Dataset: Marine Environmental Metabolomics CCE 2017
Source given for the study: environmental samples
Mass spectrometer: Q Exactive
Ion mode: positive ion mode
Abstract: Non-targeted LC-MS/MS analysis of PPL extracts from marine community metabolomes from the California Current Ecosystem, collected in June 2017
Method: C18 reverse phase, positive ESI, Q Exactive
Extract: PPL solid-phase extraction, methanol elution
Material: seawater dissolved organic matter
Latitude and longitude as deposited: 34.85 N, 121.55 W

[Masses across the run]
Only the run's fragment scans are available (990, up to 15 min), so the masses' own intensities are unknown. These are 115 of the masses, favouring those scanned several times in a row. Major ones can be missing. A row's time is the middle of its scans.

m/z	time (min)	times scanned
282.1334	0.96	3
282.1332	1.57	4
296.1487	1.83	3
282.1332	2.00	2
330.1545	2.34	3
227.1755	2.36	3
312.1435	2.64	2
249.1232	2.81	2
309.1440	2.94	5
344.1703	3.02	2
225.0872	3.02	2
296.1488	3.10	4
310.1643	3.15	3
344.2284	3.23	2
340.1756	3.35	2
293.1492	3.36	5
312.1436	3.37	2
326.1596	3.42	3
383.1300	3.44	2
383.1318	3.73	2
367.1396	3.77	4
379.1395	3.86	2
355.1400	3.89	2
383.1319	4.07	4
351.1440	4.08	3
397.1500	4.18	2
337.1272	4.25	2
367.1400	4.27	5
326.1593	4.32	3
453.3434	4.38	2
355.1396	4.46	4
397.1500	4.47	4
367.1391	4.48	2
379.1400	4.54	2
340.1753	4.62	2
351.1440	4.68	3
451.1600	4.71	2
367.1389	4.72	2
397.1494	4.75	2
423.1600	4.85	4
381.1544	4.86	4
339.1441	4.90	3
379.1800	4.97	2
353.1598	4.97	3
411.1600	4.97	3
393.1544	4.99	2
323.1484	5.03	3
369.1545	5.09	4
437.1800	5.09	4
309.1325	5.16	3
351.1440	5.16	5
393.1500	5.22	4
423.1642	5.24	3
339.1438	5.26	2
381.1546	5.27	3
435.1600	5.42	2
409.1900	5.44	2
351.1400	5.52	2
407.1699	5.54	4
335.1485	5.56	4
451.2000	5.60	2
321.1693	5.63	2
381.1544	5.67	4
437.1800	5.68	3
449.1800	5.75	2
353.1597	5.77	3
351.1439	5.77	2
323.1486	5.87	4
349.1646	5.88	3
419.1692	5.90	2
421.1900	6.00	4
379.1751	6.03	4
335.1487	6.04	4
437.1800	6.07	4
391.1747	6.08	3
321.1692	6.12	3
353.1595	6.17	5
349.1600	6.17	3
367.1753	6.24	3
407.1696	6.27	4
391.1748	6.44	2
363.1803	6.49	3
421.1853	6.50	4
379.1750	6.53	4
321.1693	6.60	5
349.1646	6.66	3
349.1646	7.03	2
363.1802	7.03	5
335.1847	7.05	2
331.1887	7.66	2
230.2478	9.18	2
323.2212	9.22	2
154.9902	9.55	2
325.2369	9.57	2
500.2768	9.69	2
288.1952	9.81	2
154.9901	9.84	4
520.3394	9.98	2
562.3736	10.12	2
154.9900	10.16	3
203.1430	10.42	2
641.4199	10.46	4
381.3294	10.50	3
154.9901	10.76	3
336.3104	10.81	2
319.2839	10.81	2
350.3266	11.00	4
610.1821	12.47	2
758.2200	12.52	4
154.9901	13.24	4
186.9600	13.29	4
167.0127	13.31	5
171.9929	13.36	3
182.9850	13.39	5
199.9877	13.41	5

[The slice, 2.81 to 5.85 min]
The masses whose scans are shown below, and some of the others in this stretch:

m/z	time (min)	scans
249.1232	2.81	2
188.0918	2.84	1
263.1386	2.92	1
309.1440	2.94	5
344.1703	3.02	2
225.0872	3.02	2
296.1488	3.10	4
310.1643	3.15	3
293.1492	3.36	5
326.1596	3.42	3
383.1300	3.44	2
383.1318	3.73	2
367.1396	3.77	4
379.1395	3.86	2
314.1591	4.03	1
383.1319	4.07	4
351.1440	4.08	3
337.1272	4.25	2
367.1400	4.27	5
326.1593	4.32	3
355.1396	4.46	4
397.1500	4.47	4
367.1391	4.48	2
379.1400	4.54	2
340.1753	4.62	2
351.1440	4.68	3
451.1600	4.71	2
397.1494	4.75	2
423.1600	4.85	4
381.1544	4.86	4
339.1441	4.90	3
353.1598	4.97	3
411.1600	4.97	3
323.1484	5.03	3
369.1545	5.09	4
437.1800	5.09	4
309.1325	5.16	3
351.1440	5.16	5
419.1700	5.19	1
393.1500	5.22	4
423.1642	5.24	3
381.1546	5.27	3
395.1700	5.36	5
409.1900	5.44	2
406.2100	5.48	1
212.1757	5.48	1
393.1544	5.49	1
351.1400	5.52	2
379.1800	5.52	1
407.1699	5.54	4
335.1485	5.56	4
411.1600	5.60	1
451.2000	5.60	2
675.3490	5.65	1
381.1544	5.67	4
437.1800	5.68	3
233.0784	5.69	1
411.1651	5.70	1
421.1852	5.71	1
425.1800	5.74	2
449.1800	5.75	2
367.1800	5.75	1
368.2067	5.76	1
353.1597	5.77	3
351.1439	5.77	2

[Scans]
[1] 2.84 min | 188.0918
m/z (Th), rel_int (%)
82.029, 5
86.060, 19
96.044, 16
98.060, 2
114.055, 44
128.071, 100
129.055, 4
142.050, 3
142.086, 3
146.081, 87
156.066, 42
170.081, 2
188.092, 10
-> C8H14NO4+; most likely C8H13NO4 as [M+H]+. No structure assigned. Estimated probability 0.89.
Fragment ions: 82.029 = C4H4NO+ loss of C4H10O3; 86.060 = C4H8NO+ loss of C4H6O3; 96.044 = C5H6NO+ loss of C3H8O3; 114.055 = C5H8NO2+ loss of C3H6O2; 128.071 = C6H10NO2+ loss of C2H4O2; 146.081 = C6H12NO3+ loss of C2H2O; 156.066 = C7H10NO3+ loss of CH4O; 188.092 = precursor
Possible structures for C8H13NO4 [M+H]+ (probability): 9% methyl (2S,4R)-1-acetyl-4-hydroxypyrrolidine-2-carboxylate, COC(=O)C1CC(O)CN1C(C)=O; 6% methyl (Z)-2-acetamido-4-methoxybut-2-enoate, COCC=C(NC(C)=O)C(=O)OC; 85% none of these

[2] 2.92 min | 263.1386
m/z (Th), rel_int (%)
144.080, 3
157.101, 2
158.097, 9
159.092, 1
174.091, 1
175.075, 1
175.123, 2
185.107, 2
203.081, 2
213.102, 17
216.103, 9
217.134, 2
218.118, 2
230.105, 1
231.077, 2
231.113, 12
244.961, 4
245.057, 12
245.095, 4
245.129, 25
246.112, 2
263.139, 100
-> The ion is C14H19N2O3+. Estimated probability 0.99.
Fragment ions: 144.080 = C10H10N+ loss of C4H9NO3; 157.101 = C12H13+ loss of C2H6N2O3; 158.097 = C11H12N+ loss of C3H7NO3; 159.092 = C10H11N2+ loss of C4H8O3; 174.091 = C11H12NO+ loss of C3H7NO2; 175.075 = C11H11O2+ loss of C3H8N2O; 175.123 = C11H15N2+ loss of C3H4O3; 185.107 = C12H13N2+ loss of C2H6O3; 203.081 = C11H11N2O2+ loss of C3H8O; 213.102 = C13H13N2O+; 216.103 = C13H14NO2+ loss of CH5NO; 217.134 = C13H17N2O+ loss of CH2O2; 218.118 = C13H16NO2+ loss of CH3NO; 231.113 = C13H15N2O2+ loss of CH4O; 245.129 = C14H17N2O2+ loss of H2O; 246.112 = C14H16NO3+ loss of NH3; 263.139 = precursor

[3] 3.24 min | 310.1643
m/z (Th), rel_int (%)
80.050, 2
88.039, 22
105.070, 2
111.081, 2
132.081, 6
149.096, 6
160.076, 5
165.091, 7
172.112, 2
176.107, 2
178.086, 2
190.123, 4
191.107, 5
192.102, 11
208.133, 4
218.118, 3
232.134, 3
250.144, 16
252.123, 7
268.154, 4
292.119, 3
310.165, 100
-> The ion is C16H24NO5+. Estimated probability 1.00.
Fragment ions: 80.050 = C5H6N+; 88.039 = C3H6NO2+; 105.070 = C8H9+; 111.081 = C7H11O+ loss of C9H13NO4; 132.081 = C9H10N+ loss of C7H14O5; 149.096 = C10H13O+ loss of C6H11NO4; 160.076 = C10H10NO+ loss of C6H14O4; 165.091 = C10H13O2+ loss of C6H11NO3; 172.112 = C12H14N+ loss of C4H10O5; 176.107 = C11H14NO+ loss of C5H10O4; 178.086 = C10H12NO2+ loss of C6H12O3; 190.123 = C12H16NO+ loss of C4H8O4; 191.107 = C12H15O2+ loss of C4H9NO3; 192.102 = C11H14NO2+ loss of C5H10O3; 208.133 = C12H18NO2+ loss of C4H6O3; 218.118 = C13H16NO2+ loss of C3H8O3; 232.134 = C14H18NO2+ loss of C2H6O3; 250.144 = C14H20NO3+ loss of C2H4O2; 252.123 = C13H18NO4+ loss of C3H6O; 268.154 = C14H22NO4+ loss of C2H2O; 310.165 = precursor

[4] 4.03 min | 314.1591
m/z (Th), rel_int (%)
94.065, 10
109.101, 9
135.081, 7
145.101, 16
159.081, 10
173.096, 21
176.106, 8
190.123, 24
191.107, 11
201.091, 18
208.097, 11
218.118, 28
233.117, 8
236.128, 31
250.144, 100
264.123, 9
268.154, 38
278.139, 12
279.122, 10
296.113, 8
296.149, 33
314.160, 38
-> The ion is C15H24NO6+. Estimated probability 1.00.
Fragment ions: 94.065 = C6H8N+; 109.101 = C8H13+; 135.081 = C9H11O+ loss of C6H13NO5; 145.101 = C11H13+ loss of C4H11NO6; 159.081 = C11H11O+; 173.096 = C12H13O+; 176.106 = C11H14NO+ loss of C4H10O5; 190.123 = C12H16NO+ loss of C3H8O5; 191.107 = C12H15O2+ loss of C3H9NO4; 201.091 = C13H13O2+; 208.097 = C11H14NO3+ loss of C4H10O3; 218.118 = C13H16NO2+; 233.117 = C14H17O3+; 236.128 = C13H18NO3+ loss of C2H6O3; 250.144 = C14H20NO3+ loss of CH2O2 + H2O; 264.123 = C14H18NO4+; 268.154 = C14H22NO4+ loss of CH2O2; 278.139 = C15H20NO4+ loss of 2 H2O; 279.122 = C15H19O5+ loss of H2O + NH3; 296.149 = C15H22NO5+ loss of H2O; 314.160 = precursor

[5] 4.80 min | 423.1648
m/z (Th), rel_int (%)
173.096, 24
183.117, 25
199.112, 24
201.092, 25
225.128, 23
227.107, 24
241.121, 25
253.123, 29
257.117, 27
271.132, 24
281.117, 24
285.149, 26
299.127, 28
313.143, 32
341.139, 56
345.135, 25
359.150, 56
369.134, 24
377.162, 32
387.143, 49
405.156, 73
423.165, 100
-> C21H27O9+; most likely C21H26O9 as [M+H]+. No structure assigned. Estimated probability 0.93. Class: Prenol lipids.
Fragment ions: 173.096 = C12H13O+; 183.117 = C14H15+; 199.112 = C14H15O+; 225.128 = C16H17O+ loss of C5H10O8; 227.107 = C15H15O2+ loss of C6H12O7; 253.123 = C17H17O2+ loss of C4H10O7; 257.117 = C16H17O3+ loss of C5H10O6; 271.132 = C17H19O3+ loss of C4H8O6; 281.117 = C18H17O3+; 285.149 = C18H21O3+ loss of C3H6O6; 299.127 = C18H19O4+ loss of C3H8O5; 313.143 = C19H21O4+ loss of C2H6O5; 341.139 = C20H21O5+; 359.150 = C20H23O6+ loss of CH2O2 + H2O; 369.134 = C21H21O6+ loss of 3 H2O; 387.143 = C21H23O7+ loss of 2 H2O; 405.156 = C21H25O8+ loss of H2O; 423.165 = precursor

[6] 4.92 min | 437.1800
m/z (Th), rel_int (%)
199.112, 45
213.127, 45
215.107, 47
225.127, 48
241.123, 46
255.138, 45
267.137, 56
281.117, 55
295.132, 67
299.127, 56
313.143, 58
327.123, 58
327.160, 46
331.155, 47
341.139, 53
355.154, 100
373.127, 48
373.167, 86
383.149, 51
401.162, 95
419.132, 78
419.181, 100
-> The ion is C22H29O9+. This ion alone may not settle the call. Estimated probability 0.92.
Fragment ions: 199.112 = C14H15O+; 213.127 = C15H17O+; 215.107 = C14H15O2+; 225.127 = C16H17O+; 241.123 = C16H17O2+ loss of C6H12O7; 255.138 = C17H19O2+ loss of C5H10O7; 267.137 = C18H19O2+ loss of C4H10O7; 295.132 = C19H19O3+; 299.127 = C18H19O4+ loss of C4H10O5; 313.143 = C19H21O4+ loss of C3H8O5; 327.123 = C19H19O5+; 327.160 = C20H23O4+ loss of C2H6O5; 331.155 = C19H23O5+ loss of C3H6O4; 341.139 = C20H21O5+; 355.154 = C21H23O5+; 373.127 = C20H21O7+; 383.149 = C22H23O6+ loss of 3 H2O

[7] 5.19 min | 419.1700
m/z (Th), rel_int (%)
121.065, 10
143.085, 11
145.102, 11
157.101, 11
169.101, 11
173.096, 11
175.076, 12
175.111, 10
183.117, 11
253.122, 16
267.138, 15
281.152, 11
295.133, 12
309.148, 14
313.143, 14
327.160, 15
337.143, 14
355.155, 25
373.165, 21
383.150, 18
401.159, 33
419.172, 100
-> The ion is C22H27O8+. Estimated probability 0.93.
Fragment ions: 121.065 = C8H9O+; 143.085 = C11H11+; 145.102 = C11H13+; 157.101 = C12H13+; 169.101 = C13H13+; 173.096 = C12H13O+; 175.076 = C11H11O2+; 175.111 = C12H15O+; 183.117 = C14H15+; 253.122 = C17H17O2+ loss of C5H10O6; 267.138 = C18H19O2+ loss of C4H8O6; 295.133 = C19H19O3+ loss of C3H8O5; 309.148 = C20H21O3+ loss of C2H6O5; 313.143 = C19H21O4+ loss of C3H6O4; 327.160 = C20H23O4+ loss of C2H4O4; 337.143 = C21H21O4+; 355.155 = C21H23O5+ loss of CH2O2 + H2O; 373.165 = C21H25O6+ loss of CH2O2; 383.150 = C22H23O6+ loss of 2 H2O; 401.159 = C22H25O7+ loss of H2O; 419.172 = precursor

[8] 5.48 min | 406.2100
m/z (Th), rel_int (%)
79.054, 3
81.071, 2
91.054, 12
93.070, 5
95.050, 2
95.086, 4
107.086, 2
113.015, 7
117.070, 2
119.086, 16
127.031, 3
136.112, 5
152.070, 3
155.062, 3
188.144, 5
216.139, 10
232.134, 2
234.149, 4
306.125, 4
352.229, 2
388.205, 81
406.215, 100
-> Small ions: 136.112 C9H14N+, 119.086 C9H11+, 93.070 C7H9+, 91.054 C7H7+.

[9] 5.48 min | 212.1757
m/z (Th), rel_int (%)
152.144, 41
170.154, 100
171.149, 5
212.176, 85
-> C11H22N3O+; most likely C11H21N3O as [M+H]+. No structure assigned. Estimated probability 0.82.
Fragment ions: 152.144 = C10H18N+ loss of CH4N2O; 170.154 = C10H20NO+ loss of CH2N2; 171.149 = C9H19N2O+ loss of C2H3N; 212.176 = precursor

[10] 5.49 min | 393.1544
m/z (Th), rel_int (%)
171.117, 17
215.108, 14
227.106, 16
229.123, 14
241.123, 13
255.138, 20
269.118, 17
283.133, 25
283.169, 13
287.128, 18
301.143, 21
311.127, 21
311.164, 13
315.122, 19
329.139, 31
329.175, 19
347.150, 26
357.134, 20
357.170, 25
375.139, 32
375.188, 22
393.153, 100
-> C20H25O8+; most likely C20H24O8 as [M+H]+. No structure assigned. Estimated probability 0.89.
Fragment ions: 171.117 = C13H15+; 227.106 = C15H15O2+ loss of C5H10O6; 229.123 = C15H17O2+ loss of C5H8O6; 241.123 = C16H17O2+ loss of C4H8O6; 255.138 = C17H19O2+ loss of C3H6O6; 269.118 = C17H17O3+ loss of C3H8O5; 283.133 = C18H19O3+ loss of C2H6O5; 287.128 = C17H19O4+ loss of C3H6O4; 301.143 = C18H21O4+ loss of C2H4O4; 311.127 = C19H19O4+; 315.122 = C18H19O5+ loss of C2H6O3; 329.139 = C19H21O5+ loss of CH2O2 + H2O; 347.150 = C19H23O6+ loss of CH2O2; 357.134 = C20H21O6+ loss of 2 H2O; 393.153 = precursor

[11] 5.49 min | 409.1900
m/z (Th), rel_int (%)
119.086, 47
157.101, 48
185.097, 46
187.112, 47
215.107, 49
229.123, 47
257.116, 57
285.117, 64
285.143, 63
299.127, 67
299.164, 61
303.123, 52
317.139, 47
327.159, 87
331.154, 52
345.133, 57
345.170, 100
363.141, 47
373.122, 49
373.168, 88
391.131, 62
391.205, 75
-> Reads as calcium adduct ion (CaC17H36NO5Cl+). Estimated probability 0.70.

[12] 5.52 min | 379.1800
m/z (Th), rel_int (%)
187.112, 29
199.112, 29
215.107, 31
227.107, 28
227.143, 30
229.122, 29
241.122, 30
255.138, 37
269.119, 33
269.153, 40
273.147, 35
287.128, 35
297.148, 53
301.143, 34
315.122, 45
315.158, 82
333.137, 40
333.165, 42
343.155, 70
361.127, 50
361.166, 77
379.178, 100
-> Reads as calcium adduct ion (CaC16H34NO4Cl+). Estimated probability 0.55.

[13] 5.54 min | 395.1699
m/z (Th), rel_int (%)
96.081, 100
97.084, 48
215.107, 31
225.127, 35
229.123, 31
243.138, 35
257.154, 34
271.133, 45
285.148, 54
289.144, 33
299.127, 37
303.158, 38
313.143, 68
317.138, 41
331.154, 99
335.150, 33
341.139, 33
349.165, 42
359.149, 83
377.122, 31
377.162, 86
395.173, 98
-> Precursor loses 2 H2O to 359.149, CH2O2 to 349.165, 3 H2O to 341.139, CH2O2 + H2O to 331.154. Small ions: 96.081 C6H10N+.

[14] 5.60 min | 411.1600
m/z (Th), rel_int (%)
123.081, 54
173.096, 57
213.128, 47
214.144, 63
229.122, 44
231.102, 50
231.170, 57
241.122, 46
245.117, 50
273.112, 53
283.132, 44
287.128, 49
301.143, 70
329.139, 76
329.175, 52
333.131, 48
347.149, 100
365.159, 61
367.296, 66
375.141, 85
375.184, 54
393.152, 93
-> Reads as calcium adduct ion (CaC15H33NO7S+). A better scan would help confirm this. Estimated probability 0.71.

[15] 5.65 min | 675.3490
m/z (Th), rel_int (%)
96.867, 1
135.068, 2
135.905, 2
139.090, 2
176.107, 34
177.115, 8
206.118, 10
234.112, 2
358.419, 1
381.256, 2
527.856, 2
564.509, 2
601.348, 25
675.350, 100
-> Formula candidates: C35H51N2O11+ 0.18. Precursor loses C2H2O3 to 601.348.

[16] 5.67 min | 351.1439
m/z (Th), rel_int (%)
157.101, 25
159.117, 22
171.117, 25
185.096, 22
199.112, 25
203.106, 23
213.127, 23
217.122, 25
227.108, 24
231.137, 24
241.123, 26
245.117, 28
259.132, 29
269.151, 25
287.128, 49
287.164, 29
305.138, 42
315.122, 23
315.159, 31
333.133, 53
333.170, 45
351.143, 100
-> C18H23O7+; most likely C18H22O7 as [M+H]+. No structure assigned. Estimated probability 0.88.
Fragment ions: 157.101 = C12H13+ loss of C6H10O7; 159.117 = C12H15+ loss of C6H8O7; 171.117 = C13H15+ loss of C5H8O7; 185.096 = C13H13O+ loss of C5H10O6; 199.112 = C14H15O+ loss of C4H8O6; 203.106 = C13H15O2+ loss of C5H8O5; 213.127 = C15H17O+ loss of C3H6O6; 217.122 = C14H17O2+ loss of C4H6O5; 231.137 = C15H19O2+ loss of C3H4O5; 241.123 = C16H17O2+ loss of C2H6O5; 245.117 = C15H17O3+ loss of C3H6O4; 259.132 = C16H19O3+ loss of C2H4O4; 287.128 = C17H19O4+ loss of CH2O2 + H2O; 305.138 = C17H21O5+ loss of CH2O2; 315.122 = C18H19O5+ loss of 2 H2O; 333.133 = C18H21O6+ loss of H2O; 351.143 = precursor

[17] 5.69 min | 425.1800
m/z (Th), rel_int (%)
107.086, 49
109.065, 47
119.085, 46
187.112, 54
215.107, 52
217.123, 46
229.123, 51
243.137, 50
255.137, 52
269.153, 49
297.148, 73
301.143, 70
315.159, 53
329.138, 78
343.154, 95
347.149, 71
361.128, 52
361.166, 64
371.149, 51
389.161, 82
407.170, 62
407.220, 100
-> Ion formula probably C21H29O9+. Estimated probability 0.86.
Fragment ions: 107.086 = C8H11+; 109.065 = C7H9O+; 119.085 = C9H11+; 187.112 = C13H15O+; 215.107 = C14H15O2+; 217.123 = C14H17O2+; 229.123 = C15H17O2+ loss of C6H12O7; 243.137 = C16H19O2+ loss of C5H10O7; 255.137 = C17H19O2+ loss of C4H10O7; 269.153 = C18H21O2+ loss of C3H8O7; 297.148 = C19H21O3+; 301.143 = C18H21O4+ loss of C3H8O5; 315.159 = C19H23O4+ loss of C2H6O5; 329.138 = C19H21O5+; 343.154 = C20H23O5+; 347.149 = C19H23O6+ loss of C2H6O3; 361.128 = C19H21O7+; 361.166 = C20H25O6+ loss of CH2O2 + H2O; 371.149 = C21H23O6+ loss of 3 H2O; 389.161 = C21H25O7+ loss of 2 H2O; 407.170 = C21H27O8+ loss of H2O

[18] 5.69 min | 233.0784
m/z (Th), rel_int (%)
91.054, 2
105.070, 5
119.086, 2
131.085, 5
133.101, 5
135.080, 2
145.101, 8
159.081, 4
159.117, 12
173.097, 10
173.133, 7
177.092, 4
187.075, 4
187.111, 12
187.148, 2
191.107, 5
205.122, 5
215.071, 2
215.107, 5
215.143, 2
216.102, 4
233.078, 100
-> C11H14NaO4+; most likely C11H14O4 as [M+Na]+. No structure assigned.

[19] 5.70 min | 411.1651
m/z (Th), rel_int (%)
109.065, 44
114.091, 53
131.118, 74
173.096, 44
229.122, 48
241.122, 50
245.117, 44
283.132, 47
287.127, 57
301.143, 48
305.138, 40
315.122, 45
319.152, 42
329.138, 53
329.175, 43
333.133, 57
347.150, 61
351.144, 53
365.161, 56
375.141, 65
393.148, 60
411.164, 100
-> The ion is C20H27O9+. Estimated probability 1.00.
Fragment ions: 109.065 = C7H9O+; 173.096 = C12H13O+; 229.122 = C15H17O2+ loss of C5H10O7; 241.122 = C16H17O2+ loss of C4H10O7; 245.117 = C15H17O3+ loss of C5H10O6; 283.132 = C18H19O3+; 287.127 = C17H19O4+ loss of C3H8O5; 301.143 = C18H21O4+ loss of C2H6O5; 305.138 = C17H21O5+ loss of C3H6O4; 315.122 = C18H19O5+; 329.138 = C19H21O5+; 333.133 = C18H21O6+ loss of C2H6O3; 347.150 = C19H23O6+ loss of CH2O2 + H2O; 351.144 = C18H23O7+ loss of C2H4O2; 411.164 = precursor

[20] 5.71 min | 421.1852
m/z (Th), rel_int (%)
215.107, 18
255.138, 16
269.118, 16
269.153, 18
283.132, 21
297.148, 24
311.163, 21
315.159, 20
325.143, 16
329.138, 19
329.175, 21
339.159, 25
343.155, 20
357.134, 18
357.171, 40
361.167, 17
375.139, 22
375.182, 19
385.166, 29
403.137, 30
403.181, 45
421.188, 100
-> Appears at about the same time as scan 18, and together they fit one molecule, C11H14O4, as [M+Na]+ there and [2M+H]+ here. So this ion is probably C22H29O8+.
Fragment ions: 215.107 = C14H15O2+; 255.138 = C17H19O2+ loss of C5H10O6; 269.118 = C17H17O3+ loss of C5H12O5; 269.153 = C18H21O2+ loss of C4H8O6; 283.132 = C18H19O3+ loss of C4H10O5; 297.148 = C19H21O3+ loss of C3H8O5; 311.163 = C20H23O3+ loss of C2H6O5; 315.159 = C19H23O4+ loss of C3H6O4; 325.143 = C20H21O4+; 329.138 = C19H21O5+ loss of C3H8O3; 329.175 = C20H25O4+ loss of C2H4O4; 339.159 = C21H23O4+; 343.155 = C20H23O5+ loss of C2H6O3; 357.134 = C20H21O6+; 375.182 = C21H27O6+ loss of CH2O2; 421.188 = precursor

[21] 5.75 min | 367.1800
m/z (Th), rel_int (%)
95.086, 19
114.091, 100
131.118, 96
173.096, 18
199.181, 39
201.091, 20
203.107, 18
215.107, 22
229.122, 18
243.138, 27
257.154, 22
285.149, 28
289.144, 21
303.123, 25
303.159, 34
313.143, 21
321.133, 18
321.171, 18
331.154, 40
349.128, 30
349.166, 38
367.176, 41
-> Small ions: 131.118 C6H15N2O+, 114.091 C6H12NO+, 95.086 C7H11+.

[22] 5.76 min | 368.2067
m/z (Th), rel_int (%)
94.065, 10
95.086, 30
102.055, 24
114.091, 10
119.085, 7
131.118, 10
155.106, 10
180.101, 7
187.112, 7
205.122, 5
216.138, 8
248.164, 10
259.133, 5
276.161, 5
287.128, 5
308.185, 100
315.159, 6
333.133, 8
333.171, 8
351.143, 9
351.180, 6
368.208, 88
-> C19H30NO6+; most likely C19H29NO6 as [M+H]+. No structure assigned. Estimated probability 0.79.
Fragment ions: 94.065 = C6H8N+; 95.086 = C7H11+; 102.055 = C4H8NO2+; 114.091 = C6H12NO+; 119.085 = C9H11+; 155.106 = C9H15O2+; 180.101 = C10H14NO2+ loss of C9H16O4; 187.112 = C13H15O+ loss of C6H15NO5; 205.122 = C13H17O2+ loss of C6H13NO4; 216.138 = C14H18NO+ loss of C5H12O5; 248.164 = C15H22NO2+ loss of C4H8O4; 259.133 = C16H19O3+; 287.128 = C17H19O4+; 308.185 = C17H26NO4+ loss of C2H4O2; 315.159 = C19H23O4+ loss of 2 H2O + NH3; 333.171 = C19H25O5+ loss of H2O + NH3; 351.180 = C19H27O6+ loss of NH3; 368.208 = precursor

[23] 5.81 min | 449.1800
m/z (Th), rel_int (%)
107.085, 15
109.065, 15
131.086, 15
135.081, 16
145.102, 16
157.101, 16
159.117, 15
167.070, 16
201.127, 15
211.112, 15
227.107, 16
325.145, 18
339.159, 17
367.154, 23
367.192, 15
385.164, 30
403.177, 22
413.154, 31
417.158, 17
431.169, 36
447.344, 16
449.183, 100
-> The ion is C23H29O9+. Estimated probability 0.97.
Fragment ions: 107.085 = C8H11+; 109.065 = C7H9O+; 131.086 = C10H11+; 135.081 = C9H11O+; 145.102 = C11H13+; 157.101 = C12H13+; 159.117 = C12H15+; 167.070 = C9H11O3+; 201.127 = C14H17O+; 211.112 = C15H15O+; 227.107 = C15H15O2+; 325.145 = C20H21O4+ loss of C3H8O5; 339.159 = C21H23O4+ loss of C2H6O5; 367.154 = C22H23O5+; 385.164 = C22H25O6+ loss of CH2O2 + H2O; 431.169 = C23H27O8+ loss of H2O; 449.183 = precursor

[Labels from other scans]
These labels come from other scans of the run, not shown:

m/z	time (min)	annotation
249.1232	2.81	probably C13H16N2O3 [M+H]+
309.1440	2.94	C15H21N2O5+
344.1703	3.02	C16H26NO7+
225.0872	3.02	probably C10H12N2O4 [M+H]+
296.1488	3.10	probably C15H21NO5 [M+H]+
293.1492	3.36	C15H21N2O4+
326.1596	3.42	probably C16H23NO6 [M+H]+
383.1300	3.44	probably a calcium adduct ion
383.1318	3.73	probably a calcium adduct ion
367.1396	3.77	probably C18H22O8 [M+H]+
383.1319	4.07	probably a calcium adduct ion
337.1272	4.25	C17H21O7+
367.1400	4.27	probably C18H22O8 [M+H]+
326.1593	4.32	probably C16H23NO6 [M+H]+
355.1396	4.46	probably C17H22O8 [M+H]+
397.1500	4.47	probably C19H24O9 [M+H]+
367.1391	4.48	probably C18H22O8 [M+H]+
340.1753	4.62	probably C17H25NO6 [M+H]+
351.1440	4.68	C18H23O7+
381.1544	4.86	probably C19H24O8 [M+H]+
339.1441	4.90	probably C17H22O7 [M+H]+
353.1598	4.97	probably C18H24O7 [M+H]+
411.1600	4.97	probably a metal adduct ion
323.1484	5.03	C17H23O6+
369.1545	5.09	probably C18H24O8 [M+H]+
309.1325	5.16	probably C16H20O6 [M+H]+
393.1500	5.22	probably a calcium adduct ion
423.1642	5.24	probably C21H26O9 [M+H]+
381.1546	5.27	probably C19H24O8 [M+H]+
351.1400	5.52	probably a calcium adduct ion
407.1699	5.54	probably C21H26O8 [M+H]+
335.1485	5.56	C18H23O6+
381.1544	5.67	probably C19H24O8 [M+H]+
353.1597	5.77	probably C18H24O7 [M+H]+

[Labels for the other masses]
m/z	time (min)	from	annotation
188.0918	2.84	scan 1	probably C8H13NO4 [M+H]+
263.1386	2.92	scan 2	C14H19N2O3+
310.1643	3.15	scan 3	C16H24NO5+
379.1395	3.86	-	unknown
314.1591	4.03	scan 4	C15H24NO6+
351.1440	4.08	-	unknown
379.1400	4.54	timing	probably [M+H-H2O]+ of the molecule that gives 397.1500 (C19H24O9)
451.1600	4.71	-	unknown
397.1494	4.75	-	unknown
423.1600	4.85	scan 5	probably C21H26O9 [M+H]+
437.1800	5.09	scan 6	probably C22H29O9+
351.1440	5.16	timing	probably [M+H-H2O]+ of the molecule that gives 369.1545 (C18H24O8)
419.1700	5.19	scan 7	C22H27O8+
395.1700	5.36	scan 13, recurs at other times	unknown (perhaps background, or a peak's tail)
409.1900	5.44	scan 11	probably a calcium adduct ion
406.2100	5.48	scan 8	unknown
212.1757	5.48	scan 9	probably C11H21N3O [M+H]+
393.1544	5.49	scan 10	probably C20H24O8 [M+H]+
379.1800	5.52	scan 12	probably a calcium adduct ion
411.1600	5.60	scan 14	probably a calcium adduct ion
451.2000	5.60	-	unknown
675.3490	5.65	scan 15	unknown
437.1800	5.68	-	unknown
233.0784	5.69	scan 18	probably C11H14O4 [M+Na]+
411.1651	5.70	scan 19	C20H27O9+
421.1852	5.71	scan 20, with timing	probably [2M+H]+ of the molecule that gives 233.0784 (C11H14O4)
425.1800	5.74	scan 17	tentatively C21H29O9+
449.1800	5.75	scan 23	C23H29O9+
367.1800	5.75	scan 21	unknown
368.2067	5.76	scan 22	probably C19H29NO6 [M+H]+
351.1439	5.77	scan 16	probably C18H22O7 [M+H]+

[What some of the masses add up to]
- At 4.47 min, 2 masses probably come from one molecule, C19H24O9: 397.1500 [M+H]+ and 379.1400 [M+H-H2O]+.
- At 5.09 min, 2 masses probably come from one molecule, C18H24O8: 369.1545 [M+H]+ and 351.1440 [M+H-H2O]+.
- At 5.69 min, 2 masses probably come from one molecule, C11H14O4: 233.0784 [M+Na]+ and 421.1852 [2M+H]+.